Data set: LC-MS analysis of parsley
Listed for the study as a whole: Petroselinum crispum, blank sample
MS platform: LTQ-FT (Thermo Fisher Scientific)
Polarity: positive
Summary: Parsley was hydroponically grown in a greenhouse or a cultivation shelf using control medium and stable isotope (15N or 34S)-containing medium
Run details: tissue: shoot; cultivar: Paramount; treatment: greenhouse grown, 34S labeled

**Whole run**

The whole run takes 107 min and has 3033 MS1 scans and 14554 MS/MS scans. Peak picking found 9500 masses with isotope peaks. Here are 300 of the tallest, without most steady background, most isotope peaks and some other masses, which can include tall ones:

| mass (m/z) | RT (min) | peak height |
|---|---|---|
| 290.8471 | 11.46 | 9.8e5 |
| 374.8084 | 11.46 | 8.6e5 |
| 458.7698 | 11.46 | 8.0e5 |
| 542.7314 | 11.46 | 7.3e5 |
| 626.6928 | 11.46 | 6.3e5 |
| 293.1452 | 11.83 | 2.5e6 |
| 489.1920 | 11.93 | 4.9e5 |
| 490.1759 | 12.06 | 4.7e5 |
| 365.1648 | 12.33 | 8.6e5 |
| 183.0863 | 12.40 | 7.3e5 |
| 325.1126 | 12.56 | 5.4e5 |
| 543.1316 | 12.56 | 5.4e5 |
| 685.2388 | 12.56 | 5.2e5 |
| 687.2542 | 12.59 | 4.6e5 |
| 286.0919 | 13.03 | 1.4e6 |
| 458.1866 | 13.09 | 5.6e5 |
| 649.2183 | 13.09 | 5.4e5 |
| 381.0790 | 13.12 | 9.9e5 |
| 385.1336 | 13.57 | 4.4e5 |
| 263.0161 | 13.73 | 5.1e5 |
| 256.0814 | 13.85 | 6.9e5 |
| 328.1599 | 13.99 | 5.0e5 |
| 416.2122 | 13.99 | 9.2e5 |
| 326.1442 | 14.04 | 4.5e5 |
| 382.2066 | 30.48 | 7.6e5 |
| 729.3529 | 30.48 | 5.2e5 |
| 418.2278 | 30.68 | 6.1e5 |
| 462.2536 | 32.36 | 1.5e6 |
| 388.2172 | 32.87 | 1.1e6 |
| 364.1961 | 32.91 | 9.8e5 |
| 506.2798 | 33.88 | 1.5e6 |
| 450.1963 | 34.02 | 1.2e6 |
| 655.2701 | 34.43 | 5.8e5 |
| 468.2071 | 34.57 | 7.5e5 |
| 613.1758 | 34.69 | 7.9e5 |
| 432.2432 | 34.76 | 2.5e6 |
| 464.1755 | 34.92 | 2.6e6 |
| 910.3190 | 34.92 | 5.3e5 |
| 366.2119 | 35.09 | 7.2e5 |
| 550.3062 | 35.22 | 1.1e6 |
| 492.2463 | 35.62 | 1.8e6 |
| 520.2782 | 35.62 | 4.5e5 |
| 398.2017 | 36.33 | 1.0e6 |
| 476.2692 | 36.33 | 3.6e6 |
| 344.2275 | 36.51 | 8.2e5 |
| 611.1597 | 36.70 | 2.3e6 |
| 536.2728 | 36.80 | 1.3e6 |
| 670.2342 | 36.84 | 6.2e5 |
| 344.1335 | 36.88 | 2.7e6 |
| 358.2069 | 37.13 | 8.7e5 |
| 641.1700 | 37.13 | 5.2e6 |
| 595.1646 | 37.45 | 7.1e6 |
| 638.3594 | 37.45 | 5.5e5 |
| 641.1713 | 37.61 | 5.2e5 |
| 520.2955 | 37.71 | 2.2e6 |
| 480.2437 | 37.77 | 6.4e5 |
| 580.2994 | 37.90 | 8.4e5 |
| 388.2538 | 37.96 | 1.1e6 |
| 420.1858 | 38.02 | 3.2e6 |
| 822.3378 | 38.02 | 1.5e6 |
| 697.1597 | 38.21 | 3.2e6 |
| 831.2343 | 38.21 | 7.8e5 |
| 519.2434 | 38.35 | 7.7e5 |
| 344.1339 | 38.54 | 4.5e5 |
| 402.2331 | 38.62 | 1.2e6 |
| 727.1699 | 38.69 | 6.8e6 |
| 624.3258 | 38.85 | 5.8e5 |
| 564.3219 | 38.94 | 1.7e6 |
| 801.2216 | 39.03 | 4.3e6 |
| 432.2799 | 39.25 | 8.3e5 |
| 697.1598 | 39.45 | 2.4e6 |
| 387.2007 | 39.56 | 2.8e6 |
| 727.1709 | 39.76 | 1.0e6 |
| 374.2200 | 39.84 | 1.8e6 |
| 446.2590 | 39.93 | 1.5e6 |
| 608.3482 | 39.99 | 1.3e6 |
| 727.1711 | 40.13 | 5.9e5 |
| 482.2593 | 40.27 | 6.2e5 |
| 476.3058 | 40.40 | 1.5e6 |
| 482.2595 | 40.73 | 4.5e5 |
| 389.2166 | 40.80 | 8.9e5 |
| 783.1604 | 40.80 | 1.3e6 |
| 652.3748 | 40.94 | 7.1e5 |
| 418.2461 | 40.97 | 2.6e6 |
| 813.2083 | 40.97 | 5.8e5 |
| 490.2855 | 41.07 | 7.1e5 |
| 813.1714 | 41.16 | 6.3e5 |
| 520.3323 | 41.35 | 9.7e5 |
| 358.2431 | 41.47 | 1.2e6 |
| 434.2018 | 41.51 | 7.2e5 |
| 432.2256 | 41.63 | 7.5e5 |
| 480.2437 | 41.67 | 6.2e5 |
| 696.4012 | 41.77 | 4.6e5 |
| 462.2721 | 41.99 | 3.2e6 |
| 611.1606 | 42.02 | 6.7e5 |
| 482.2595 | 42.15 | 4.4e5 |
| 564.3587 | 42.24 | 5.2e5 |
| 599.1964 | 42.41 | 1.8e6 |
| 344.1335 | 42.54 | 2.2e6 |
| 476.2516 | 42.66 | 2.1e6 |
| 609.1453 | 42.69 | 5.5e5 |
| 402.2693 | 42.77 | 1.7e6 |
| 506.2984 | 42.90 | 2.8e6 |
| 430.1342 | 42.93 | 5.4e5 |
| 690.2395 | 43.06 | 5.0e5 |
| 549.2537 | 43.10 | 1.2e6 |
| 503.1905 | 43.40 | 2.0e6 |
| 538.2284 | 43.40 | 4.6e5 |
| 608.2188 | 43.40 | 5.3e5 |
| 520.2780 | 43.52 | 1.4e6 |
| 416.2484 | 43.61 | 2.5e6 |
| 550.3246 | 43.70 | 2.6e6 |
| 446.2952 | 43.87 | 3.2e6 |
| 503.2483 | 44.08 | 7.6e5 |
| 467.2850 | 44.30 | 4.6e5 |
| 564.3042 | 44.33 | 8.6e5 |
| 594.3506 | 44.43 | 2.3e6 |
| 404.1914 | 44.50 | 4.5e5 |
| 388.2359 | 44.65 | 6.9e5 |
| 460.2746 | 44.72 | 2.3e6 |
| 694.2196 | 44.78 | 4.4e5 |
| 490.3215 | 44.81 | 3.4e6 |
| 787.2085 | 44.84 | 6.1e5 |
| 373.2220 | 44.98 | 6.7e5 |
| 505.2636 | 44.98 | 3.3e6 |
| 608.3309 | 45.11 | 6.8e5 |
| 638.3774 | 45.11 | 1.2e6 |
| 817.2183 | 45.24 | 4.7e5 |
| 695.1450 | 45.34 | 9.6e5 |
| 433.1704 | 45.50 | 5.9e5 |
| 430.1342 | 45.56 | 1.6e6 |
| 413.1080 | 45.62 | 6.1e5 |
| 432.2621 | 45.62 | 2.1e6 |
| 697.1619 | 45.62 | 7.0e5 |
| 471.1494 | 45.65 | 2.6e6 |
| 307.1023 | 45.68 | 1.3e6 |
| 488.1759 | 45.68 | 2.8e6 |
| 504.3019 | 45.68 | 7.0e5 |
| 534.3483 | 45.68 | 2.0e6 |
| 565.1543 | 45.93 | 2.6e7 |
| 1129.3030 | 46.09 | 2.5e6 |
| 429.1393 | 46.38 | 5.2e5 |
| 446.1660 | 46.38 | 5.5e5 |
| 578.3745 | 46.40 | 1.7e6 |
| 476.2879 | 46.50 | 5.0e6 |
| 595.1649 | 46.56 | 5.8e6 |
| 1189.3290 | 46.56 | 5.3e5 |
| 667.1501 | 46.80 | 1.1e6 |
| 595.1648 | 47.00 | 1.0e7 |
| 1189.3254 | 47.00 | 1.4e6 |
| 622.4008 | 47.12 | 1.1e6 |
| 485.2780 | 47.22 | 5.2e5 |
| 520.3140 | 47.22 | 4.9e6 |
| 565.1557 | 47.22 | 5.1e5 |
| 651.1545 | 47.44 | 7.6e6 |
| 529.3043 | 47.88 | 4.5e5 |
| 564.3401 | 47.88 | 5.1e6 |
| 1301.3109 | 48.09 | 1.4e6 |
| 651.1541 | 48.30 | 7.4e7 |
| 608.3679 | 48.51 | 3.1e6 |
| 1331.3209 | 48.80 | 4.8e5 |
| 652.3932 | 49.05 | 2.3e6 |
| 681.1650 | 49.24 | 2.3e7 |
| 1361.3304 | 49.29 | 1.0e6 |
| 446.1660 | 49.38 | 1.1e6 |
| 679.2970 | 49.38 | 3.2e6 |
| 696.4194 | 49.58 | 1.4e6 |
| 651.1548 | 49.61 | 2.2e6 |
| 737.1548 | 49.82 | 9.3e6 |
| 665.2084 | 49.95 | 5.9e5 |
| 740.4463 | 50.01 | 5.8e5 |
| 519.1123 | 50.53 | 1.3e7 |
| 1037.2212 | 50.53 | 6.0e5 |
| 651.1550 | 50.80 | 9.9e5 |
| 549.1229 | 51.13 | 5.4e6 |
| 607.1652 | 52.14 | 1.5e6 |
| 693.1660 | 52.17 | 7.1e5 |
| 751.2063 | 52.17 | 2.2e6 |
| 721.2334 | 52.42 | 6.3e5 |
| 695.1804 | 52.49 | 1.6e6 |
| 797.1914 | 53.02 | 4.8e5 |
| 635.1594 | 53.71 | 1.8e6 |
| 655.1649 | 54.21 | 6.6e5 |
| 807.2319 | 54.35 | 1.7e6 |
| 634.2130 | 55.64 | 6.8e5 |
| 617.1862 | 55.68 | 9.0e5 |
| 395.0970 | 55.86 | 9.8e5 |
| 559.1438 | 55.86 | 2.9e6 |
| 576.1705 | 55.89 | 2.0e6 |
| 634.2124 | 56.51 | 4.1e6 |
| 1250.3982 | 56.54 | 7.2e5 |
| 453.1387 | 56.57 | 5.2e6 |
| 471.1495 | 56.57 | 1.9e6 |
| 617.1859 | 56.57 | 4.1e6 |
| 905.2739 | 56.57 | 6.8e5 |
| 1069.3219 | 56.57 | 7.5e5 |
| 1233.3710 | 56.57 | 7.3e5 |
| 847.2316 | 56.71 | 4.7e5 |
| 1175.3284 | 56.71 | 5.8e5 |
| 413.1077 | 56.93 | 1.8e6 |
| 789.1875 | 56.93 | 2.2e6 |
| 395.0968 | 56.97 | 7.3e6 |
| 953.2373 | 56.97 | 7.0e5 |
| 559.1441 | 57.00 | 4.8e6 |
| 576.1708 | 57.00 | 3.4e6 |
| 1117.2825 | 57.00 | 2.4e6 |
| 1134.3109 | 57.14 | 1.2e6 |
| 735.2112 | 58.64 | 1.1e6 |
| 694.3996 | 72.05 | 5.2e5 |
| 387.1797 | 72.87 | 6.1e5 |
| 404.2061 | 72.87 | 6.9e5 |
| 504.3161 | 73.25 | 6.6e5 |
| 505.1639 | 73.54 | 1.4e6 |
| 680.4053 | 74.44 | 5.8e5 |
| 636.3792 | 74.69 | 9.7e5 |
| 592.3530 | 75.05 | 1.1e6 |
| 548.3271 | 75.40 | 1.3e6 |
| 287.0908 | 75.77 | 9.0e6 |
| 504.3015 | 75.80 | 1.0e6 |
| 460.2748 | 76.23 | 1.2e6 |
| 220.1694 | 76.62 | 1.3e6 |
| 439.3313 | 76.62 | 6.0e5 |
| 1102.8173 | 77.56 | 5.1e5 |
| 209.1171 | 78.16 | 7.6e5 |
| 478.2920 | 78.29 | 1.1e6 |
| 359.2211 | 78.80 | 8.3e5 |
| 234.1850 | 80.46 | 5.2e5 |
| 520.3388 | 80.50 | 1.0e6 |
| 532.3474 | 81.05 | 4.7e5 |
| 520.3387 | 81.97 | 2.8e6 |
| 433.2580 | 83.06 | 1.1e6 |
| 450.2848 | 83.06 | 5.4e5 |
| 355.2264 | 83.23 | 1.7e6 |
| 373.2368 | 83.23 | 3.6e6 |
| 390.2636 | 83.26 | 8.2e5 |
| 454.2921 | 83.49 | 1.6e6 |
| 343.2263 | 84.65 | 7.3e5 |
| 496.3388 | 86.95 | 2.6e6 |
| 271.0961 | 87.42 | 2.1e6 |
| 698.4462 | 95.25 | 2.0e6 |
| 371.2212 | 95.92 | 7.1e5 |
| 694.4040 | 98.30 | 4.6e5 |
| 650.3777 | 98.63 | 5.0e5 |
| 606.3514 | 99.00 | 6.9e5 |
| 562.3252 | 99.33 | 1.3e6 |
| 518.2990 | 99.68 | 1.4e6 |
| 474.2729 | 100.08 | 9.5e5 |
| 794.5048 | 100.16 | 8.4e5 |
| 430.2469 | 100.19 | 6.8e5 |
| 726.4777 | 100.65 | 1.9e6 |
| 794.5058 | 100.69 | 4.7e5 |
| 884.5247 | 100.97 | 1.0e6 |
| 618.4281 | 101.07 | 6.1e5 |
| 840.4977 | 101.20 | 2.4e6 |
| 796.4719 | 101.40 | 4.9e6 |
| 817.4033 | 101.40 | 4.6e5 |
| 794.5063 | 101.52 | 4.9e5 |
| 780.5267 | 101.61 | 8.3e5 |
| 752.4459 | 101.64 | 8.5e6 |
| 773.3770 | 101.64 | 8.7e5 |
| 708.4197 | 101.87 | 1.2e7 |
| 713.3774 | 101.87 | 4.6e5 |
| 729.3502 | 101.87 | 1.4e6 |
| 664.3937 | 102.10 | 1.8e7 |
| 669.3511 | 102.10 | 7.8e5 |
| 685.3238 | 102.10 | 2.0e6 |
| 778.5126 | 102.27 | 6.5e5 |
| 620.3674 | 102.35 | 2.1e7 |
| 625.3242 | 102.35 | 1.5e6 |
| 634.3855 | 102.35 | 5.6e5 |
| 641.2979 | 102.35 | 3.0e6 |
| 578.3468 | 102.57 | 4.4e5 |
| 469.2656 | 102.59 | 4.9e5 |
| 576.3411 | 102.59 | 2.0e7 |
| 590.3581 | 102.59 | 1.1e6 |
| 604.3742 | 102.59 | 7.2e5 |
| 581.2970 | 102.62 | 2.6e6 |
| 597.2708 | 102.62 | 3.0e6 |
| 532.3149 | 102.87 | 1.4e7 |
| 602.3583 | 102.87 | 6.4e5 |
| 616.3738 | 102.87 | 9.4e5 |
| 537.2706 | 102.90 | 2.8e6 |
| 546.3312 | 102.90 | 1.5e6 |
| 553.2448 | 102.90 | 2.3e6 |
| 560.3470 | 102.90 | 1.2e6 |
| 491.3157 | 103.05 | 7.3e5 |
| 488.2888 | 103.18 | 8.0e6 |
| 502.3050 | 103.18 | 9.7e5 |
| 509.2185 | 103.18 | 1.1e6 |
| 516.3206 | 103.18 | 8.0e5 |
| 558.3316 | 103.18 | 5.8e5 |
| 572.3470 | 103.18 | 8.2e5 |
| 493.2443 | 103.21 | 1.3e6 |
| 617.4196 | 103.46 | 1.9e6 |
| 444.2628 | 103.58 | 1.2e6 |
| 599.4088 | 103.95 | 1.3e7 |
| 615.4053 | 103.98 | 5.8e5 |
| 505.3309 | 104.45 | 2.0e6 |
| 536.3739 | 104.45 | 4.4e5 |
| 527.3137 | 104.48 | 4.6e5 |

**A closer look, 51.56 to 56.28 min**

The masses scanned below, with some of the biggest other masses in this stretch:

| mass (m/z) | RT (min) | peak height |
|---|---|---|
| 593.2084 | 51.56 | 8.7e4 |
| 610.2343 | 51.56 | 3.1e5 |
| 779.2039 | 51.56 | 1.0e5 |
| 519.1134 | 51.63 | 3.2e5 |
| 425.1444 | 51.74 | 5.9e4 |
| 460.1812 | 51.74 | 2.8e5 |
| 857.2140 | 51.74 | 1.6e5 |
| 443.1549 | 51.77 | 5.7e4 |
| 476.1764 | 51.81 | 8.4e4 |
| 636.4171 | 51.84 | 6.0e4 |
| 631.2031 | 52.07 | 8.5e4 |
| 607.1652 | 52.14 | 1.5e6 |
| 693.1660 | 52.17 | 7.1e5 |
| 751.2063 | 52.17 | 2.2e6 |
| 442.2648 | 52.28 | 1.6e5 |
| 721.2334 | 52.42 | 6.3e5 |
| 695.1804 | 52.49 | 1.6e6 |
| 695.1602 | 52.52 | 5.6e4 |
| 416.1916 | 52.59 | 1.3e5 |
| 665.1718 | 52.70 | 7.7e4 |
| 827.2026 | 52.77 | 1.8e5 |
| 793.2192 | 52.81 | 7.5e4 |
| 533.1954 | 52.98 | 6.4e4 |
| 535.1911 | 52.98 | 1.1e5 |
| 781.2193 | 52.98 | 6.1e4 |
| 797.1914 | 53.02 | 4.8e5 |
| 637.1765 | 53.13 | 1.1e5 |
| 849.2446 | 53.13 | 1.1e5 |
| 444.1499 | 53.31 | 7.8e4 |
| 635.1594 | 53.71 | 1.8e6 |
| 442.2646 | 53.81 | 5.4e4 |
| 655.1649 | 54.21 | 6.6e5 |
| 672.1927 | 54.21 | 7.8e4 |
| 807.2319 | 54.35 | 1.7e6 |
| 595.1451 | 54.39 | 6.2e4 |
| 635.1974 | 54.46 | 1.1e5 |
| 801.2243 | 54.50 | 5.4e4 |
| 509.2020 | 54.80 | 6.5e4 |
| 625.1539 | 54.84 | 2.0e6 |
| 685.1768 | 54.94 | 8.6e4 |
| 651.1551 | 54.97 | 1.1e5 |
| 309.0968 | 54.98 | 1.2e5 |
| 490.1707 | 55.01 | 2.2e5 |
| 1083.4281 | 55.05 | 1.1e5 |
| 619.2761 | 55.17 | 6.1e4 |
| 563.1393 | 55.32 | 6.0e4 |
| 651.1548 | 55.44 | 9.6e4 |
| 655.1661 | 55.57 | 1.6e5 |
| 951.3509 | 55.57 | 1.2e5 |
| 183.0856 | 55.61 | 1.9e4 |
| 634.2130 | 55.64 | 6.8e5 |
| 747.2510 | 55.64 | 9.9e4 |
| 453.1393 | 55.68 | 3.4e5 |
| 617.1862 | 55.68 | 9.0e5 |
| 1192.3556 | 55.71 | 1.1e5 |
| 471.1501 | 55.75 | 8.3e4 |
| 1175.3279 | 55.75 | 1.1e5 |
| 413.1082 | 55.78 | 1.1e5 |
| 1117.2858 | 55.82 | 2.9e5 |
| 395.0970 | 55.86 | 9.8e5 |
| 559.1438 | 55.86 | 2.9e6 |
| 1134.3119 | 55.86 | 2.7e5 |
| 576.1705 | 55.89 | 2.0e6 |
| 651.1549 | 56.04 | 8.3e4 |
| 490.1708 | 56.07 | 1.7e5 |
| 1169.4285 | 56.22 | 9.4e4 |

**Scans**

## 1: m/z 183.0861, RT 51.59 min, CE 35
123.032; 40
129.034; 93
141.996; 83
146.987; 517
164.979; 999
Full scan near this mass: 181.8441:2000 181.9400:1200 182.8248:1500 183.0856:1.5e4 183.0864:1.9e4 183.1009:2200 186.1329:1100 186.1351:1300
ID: Best ion formula, uncertain: C6H15O6+. This scan alone may not settle the call. Some main peaks are unassigned, so the spectrum may be mixed. The spectrum may be mixed.

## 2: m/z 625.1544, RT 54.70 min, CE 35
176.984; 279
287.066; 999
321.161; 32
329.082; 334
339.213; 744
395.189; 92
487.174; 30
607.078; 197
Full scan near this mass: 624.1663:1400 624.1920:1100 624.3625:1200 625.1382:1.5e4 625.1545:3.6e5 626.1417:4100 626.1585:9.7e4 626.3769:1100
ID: Best ion formula, uncertain: C31H29O14+. This scan alone may not settle the call. Some main peaks are unassigned, so the spectrum may be mixed.

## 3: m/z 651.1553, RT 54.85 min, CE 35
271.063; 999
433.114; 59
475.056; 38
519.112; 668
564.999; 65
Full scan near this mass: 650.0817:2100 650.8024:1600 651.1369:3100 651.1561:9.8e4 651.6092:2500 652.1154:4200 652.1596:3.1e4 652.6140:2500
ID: Ion formula C29H31O17+; adduct and structure open. This scan alone may not settle the call. Some main peaks are unassigned, so the spectrum may be mixed.

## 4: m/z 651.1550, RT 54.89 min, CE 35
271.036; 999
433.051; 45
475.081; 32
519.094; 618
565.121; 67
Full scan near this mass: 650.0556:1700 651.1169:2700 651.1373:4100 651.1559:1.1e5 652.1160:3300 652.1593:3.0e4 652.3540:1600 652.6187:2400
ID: Ion formula C29H31O17+; adduct and structure open. This scan alone may not settle the call. Some main peaks are unassigned, so the spectrum may be mixed.

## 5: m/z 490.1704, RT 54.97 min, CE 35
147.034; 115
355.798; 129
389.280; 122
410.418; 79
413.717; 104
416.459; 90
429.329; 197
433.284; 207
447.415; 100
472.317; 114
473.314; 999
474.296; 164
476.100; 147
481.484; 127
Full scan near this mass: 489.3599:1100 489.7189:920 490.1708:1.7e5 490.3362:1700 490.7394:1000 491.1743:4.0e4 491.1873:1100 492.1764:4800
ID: Best ion formula, uncertain: C24H28NO10+. This scan alone may not settle the call. Some main peaks are unassigned, so the spectrum may be mixed.

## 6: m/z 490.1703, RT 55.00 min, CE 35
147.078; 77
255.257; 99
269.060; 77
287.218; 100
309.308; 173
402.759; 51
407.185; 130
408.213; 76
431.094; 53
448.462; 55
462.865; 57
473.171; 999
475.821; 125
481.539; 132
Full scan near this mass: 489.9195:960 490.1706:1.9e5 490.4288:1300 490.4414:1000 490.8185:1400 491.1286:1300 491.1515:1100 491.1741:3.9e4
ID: Best ion formula, uncertain: C24H28NO10+. This scan alone may not settle the call.

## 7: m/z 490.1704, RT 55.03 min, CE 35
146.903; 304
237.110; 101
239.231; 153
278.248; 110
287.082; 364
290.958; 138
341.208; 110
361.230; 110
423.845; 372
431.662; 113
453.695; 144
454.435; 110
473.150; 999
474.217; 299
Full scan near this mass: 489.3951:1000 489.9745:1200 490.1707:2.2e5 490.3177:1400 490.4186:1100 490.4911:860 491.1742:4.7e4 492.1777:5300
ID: Best ion formula, uncertain: C24H28NO10+. This scan alone may not settle the call. Some main peaks are unassigned, so the spectrum may be mixed.

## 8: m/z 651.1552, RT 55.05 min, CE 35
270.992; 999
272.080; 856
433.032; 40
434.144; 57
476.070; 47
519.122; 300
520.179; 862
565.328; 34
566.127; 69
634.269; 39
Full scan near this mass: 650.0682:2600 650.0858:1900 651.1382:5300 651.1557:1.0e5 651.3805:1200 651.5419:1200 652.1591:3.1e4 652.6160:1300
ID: Ion formula C29H31O17+; adduct and structure open. This scan alone may not settle the call. Some main peaks are unassigned, so the spectrum may be mixed.

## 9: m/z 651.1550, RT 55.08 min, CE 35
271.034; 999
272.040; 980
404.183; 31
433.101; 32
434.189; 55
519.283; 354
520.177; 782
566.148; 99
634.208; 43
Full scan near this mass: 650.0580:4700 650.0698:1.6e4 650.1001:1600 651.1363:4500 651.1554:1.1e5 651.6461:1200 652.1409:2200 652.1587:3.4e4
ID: Ion formula C29H31O17+; adduct and structure open. This scan alone may not settle the call. Some main peaks are unassigned, so the spectrum may be mixed.

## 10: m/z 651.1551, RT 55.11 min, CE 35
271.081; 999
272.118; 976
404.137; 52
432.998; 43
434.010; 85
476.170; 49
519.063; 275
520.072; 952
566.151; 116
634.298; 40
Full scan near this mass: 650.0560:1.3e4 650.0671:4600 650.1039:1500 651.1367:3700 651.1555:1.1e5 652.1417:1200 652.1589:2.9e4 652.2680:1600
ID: Ion formula C29H31O17+; adduct and structure open. This scan alone may not settle the call.

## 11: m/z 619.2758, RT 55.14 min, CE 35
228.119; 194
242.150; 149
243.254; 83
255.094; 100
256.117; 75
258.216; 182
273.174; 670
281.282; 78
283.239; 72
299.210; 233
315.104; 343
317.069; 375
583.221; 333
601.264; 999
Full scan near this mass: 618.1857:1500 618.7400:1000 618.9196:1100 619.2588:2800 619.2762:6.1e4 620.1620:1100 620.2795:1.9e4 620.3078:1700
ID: Formula candidates: C31H38F3N4O6+ 0.85. If right, neutral C31H37F3N4O6, [M+H]+. Under C31H38F3N4O6+: assigned product ions: 601.264 C31H36F3N4O5+, 299.210 C11H28FN4O4+, 283.239 C16H31N2O2+, 273.174 C9H23F2N4O3+, 256.117 C12H18NO5+, 243.254 C13H31N4+, 242.150 C11H20N3O3+.

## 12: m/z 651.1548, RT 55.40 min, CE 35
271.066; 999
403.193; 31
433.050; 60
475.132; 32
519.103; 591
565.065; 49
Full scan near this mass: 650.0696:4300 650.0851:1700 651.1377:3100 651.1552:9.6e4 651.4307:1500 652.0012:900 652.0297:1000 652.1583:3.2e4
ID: Ion formula C29H31O17+; adduct and structure open. This scan alone may not settle the call. Estimated probability 0.98.
Peak assignments:
271.066 C8H15O10+

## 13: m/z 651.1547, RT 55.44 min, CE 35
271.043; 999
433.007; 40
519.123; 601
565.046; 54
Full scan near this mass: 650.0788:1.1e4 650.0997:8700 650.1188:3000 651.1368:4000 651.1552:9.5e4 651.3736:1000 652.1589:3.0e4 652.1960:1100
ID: Ion formula C29H31O17+; adduct and structure open. This scan alone may not settle the call.

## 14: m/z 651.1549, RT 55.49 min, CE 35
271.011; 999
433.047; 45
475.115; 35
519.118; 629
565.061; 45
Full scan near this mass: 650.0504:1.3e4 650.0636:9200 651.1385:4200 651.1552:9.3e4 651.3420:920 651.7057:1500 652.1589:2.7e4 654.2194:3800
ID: Ion formula C29H31O17+; adduct and structure open. This scan alone may not settle the call.

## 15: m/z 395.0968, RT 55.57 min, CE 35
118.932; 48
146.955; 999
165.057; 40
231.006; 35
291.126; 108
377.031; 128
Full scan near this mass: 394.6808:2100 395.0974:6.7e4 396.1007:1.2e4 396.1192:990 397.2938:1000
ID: Ion formula C18H19O10+; adduct and structure open. This scan alone may not settle the call. Some main peaks are unassigned, so the spectrum may be mixed.

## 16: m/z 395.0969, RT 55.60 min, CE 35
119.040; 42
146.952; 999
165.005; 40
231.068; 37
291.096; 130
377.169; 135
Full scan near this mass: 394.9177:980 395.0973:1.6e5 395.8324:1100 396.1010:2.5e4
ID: Ion formula C18H19O10+; adduct and structure open. This scan alone may not settle the call. Some main peaks are unassigned, so the spectrum may be mixed.

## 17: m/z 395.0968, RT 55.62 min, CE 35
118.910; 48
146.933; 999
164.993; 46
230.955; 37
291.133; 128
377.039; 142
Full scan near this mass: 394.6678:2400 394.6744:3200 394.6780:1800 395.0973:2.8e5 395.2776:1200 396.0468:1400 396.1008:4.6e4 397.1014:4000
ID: Ion formula C18H19O10+; adduct and structure open. This scan alone may not settle the call. Some main peaks are unassigned, so the spectrum may be mixed.

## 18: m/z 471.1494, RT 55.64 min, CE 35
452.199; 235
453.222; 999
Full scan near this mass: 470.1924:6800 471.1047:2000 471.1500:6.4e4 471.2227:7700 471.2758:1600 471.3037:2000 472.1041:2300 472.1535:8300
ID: Best ion formula, uncertain: C21H27O12+. Another ion of the same compound would help confirm this. Some main peaks are unassigned, so the spectrum may be mixed.

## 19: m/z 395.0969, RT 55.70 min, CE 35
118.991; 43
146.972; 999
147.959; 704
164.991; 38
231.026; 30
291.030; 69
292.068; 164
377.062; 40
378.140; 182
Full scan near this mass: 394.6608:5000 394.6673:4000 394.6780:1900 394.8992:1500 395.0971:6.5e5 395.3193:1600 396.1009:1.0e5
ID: Ion formula C18H19O10+; adduct and structure open. This scan alone may not settle the call. Some main peaks are unassigned, so the spectrum may be mixed.

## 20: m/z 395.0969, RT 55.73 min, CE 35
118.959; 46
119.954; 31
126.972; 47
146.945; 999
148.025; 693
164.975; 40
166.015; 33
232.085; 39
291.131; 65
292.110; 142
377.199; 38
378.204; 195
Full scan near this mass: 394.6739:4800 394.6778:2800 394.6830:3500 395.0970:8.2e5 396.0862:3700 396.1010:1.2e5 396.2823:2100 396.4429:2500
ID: Ion formula C18H19O10+; adduct and structure open. This scan alone may not settle the call. Some main peaks are unassigned, so the spectrum may be mixed.

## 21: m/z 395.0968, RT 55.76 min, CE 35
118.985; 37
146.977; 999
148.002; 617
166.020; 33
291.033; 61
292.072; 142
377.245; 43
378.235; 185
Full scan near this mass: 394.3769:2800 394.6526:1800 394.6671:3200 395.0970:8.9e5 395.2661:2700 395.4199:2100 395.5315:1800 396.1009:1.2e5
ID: Ion formula C18H19O10+; adduct and structure open. This scan alone may not settle the call. Some main peaks are unassigned, so the spectrum may be mixed.

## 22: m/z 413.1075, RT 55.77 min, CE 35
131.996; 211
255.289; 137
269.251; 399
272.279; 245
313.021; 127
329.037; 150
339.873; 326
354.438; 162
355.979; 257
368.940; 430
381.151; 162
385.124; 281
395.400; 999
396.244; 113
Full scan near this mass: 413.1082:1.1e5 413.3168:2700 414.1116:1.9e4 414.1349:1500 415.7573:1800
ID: Best ion formula, uncertain: C18H21O11+. Another ion of the same compound would help confirm this. Some main peaks are unassigned, so the spectrum may be mixed.

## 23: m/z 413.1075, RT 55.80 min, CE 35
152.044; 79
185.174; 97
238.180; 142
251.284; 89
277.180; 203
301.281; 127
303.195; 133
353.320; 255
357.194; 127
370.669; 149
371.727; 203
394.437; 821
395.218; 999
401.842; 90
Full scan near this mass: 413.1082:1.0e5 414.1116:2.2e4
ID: Best ion formula, uncertain: C18H21O11+. Another ion of the same compound would help confirm this. Some main peaks are unassigned, so the spectrum may be mixed.

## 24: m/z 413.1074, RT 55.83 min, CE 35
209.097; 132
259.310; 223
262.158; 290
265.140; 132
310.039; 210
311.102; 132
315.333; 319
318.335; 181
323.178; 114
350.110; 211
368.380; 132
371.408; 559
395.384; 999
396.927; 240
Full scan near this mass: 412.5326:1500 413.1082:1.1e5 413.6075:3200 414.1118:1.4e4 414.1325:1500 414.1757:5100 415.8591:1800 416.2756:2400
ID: Best ion formula, uncertain: C18H21O11+. Another ion of the same compound would help confirm this. Some main peaks are unassigned, so the spectrum may be mixed.

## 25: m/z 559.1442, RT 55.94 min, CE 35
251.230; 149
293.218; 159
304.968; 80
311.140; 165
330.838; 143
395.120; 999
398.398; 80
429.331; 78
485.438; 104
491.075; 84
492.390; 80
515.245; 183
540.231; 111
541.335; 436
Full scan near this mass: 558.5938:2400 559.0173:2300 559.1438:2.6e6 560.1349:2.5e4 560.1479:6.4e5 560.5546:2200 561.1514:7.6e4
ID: Best ion formula, uncertain: C27H27O13+. Some main peaks are unassigned, so the spectrum may be mixed.

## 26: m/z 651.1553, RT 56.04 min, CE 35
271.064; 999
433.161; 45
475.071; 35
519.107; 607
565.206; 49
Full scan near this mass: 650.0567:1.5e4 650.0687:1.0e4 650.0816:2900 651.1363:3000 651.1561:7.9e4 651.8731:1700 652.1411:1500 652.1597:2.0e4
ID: Ion formula C29H31O17+; adduct and structure open. This scan alone may not settle the call.

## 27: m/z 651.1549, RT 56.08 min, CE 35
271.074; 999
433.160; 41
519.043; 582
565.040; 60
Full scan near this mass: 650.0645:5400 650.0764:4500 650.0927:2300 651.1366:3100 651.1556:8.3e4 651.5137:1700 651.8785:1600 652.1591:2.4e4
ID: Ion formula C29H31O17+; adduct and structure open. This scan alone may not settle the call.

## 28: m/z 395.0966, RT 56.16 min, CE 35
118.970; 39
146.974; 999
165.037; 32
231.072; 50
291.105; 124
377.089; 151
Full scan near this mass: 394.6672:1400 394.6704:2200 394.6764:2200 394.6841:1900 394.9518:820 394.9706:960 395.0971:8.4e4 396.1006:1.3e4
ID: Ion formula C18H19O10+; adduct and structure open. This scan alone may not settle the call. Some main peaks are unassigned, so the spectrum may be mixed.

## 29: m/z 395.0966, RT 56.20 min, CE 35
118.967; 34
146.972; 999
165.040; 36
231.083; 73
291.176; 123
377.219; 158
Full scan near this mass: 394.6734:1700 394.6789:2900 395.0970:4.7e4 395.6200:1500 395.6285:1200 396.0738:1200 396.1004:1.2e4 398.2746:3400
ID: Ion formula C18H19O10+; adduct and structure open. This scan alone may not settle the call. Some main peaks are unassigned, so the spectrum may be mixed.

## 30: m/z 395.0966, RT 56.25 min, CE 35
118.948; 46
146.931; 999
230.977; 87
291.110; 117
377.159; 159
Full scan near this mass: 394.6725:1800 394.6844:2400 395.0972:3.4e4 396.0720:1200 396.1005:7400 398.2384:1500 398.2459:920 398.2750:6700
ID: Ion formula C18H19O10+; adduct and structure open. This scan alone may not settle the call. Some main peaks are unassigned, so the spectrum may be mixed.

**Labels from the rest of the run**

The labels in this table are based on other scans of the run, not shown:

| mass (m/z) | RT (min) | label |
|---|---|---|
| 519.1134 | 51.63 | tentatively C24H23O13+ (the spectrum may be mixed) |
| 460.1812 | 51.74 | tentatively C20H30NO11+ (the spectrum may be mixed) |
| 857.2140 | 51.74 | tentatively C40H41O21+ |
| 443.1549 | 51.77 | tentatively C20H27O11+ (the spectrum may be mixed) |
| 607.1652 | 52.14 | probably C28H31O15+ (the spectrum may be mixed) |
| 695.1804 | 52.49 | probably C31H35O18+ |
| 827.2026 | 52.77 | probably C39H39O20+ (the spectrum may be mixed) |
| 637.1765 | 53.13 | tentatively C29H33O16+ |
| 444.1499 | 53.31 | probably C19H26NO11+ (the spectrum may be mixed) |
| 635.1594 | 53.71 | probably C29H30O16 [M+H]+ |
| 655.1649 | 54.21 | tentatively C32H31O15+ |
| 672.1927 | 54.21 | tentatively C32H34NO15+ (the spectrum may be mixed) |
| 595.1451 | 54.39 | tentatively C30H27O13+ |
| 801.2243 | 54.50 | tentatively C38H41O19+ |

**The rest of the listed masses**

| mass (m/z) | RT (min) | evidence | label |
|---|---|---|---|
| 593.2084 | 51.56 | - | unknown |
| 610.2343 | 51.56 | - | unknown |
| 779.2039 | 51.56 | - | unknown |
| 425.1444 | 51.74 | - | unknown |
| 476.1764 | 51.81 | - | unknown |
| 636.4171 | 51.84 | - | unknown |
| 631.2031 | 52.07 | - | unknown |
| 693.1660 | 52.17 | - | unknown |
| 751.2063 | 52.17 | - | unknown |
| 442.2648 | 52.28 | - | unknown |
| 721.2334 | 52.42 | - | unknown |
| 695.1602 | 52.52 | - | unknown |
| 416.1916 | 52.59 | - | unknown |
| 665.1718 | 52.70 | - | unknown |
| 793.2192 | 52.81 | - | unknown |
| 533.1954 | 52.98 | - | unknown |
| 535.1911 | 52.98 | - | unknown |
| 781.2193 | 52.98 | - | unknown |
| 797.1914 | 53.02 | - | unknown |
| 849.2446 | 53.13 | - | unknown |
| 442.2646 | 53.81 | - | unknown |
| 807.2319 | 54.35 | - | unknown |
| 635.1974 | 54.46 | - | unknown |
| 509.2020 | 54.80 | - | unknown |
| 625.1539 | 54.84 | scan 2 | tentatively C31H29O14+ (the spectrum may be mixed) |
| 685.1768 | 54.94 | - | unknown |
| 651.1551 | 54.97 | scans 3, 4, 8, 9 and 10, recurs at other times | probably C29H31O17+ (the spectrum may be mixed) (perhaps background, or a peak's tail) |
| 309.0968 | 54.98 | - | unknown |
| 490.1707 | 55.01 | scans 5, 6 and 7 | tentatively C24H28NO10+ (the spectrum may be mixed) |
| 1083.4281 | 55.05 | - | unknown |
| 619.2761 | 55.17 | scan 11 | unknown |
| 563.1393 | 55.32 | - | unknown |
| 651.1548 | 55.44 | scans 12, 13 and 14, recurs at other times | probably C29H31O17+ (perhaps background, or a peak's tail) |
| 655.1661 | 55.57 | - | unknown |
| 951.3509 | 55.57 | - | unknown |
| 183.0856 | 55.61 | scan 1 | tentatively C6H15O6+ (the spectrum may be mixed) |
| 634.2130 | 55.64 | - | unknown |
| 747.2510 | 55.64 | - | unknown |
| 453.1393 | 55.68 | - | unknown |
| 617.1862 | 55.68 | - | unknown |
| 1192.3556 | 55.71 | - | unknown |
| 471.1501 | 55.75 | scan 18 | tentatively C21H27O12+ (the spectrum may be mixed) |
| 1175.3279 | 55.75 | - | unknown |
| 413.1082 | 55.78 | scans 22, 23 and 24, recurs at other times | tentatively C18H21O11+ (the spectrum may be mixed) (perhaps background, or a peak's tail) |
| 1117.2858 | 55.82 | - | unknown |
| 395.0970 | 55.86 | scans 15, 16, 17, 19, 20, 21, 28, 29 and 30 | probably C18H19O10+ (the spectrum may be mixed) |
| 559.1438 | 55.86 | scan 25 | tentatively C27H27O13+ (the spectrum may be mixed) |
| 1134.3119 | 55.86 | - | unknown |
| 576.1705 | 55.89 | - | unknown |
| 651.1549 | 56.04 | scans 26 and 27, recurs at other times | probably C29H31O17+ (perhaps background, or a peak's tail) |
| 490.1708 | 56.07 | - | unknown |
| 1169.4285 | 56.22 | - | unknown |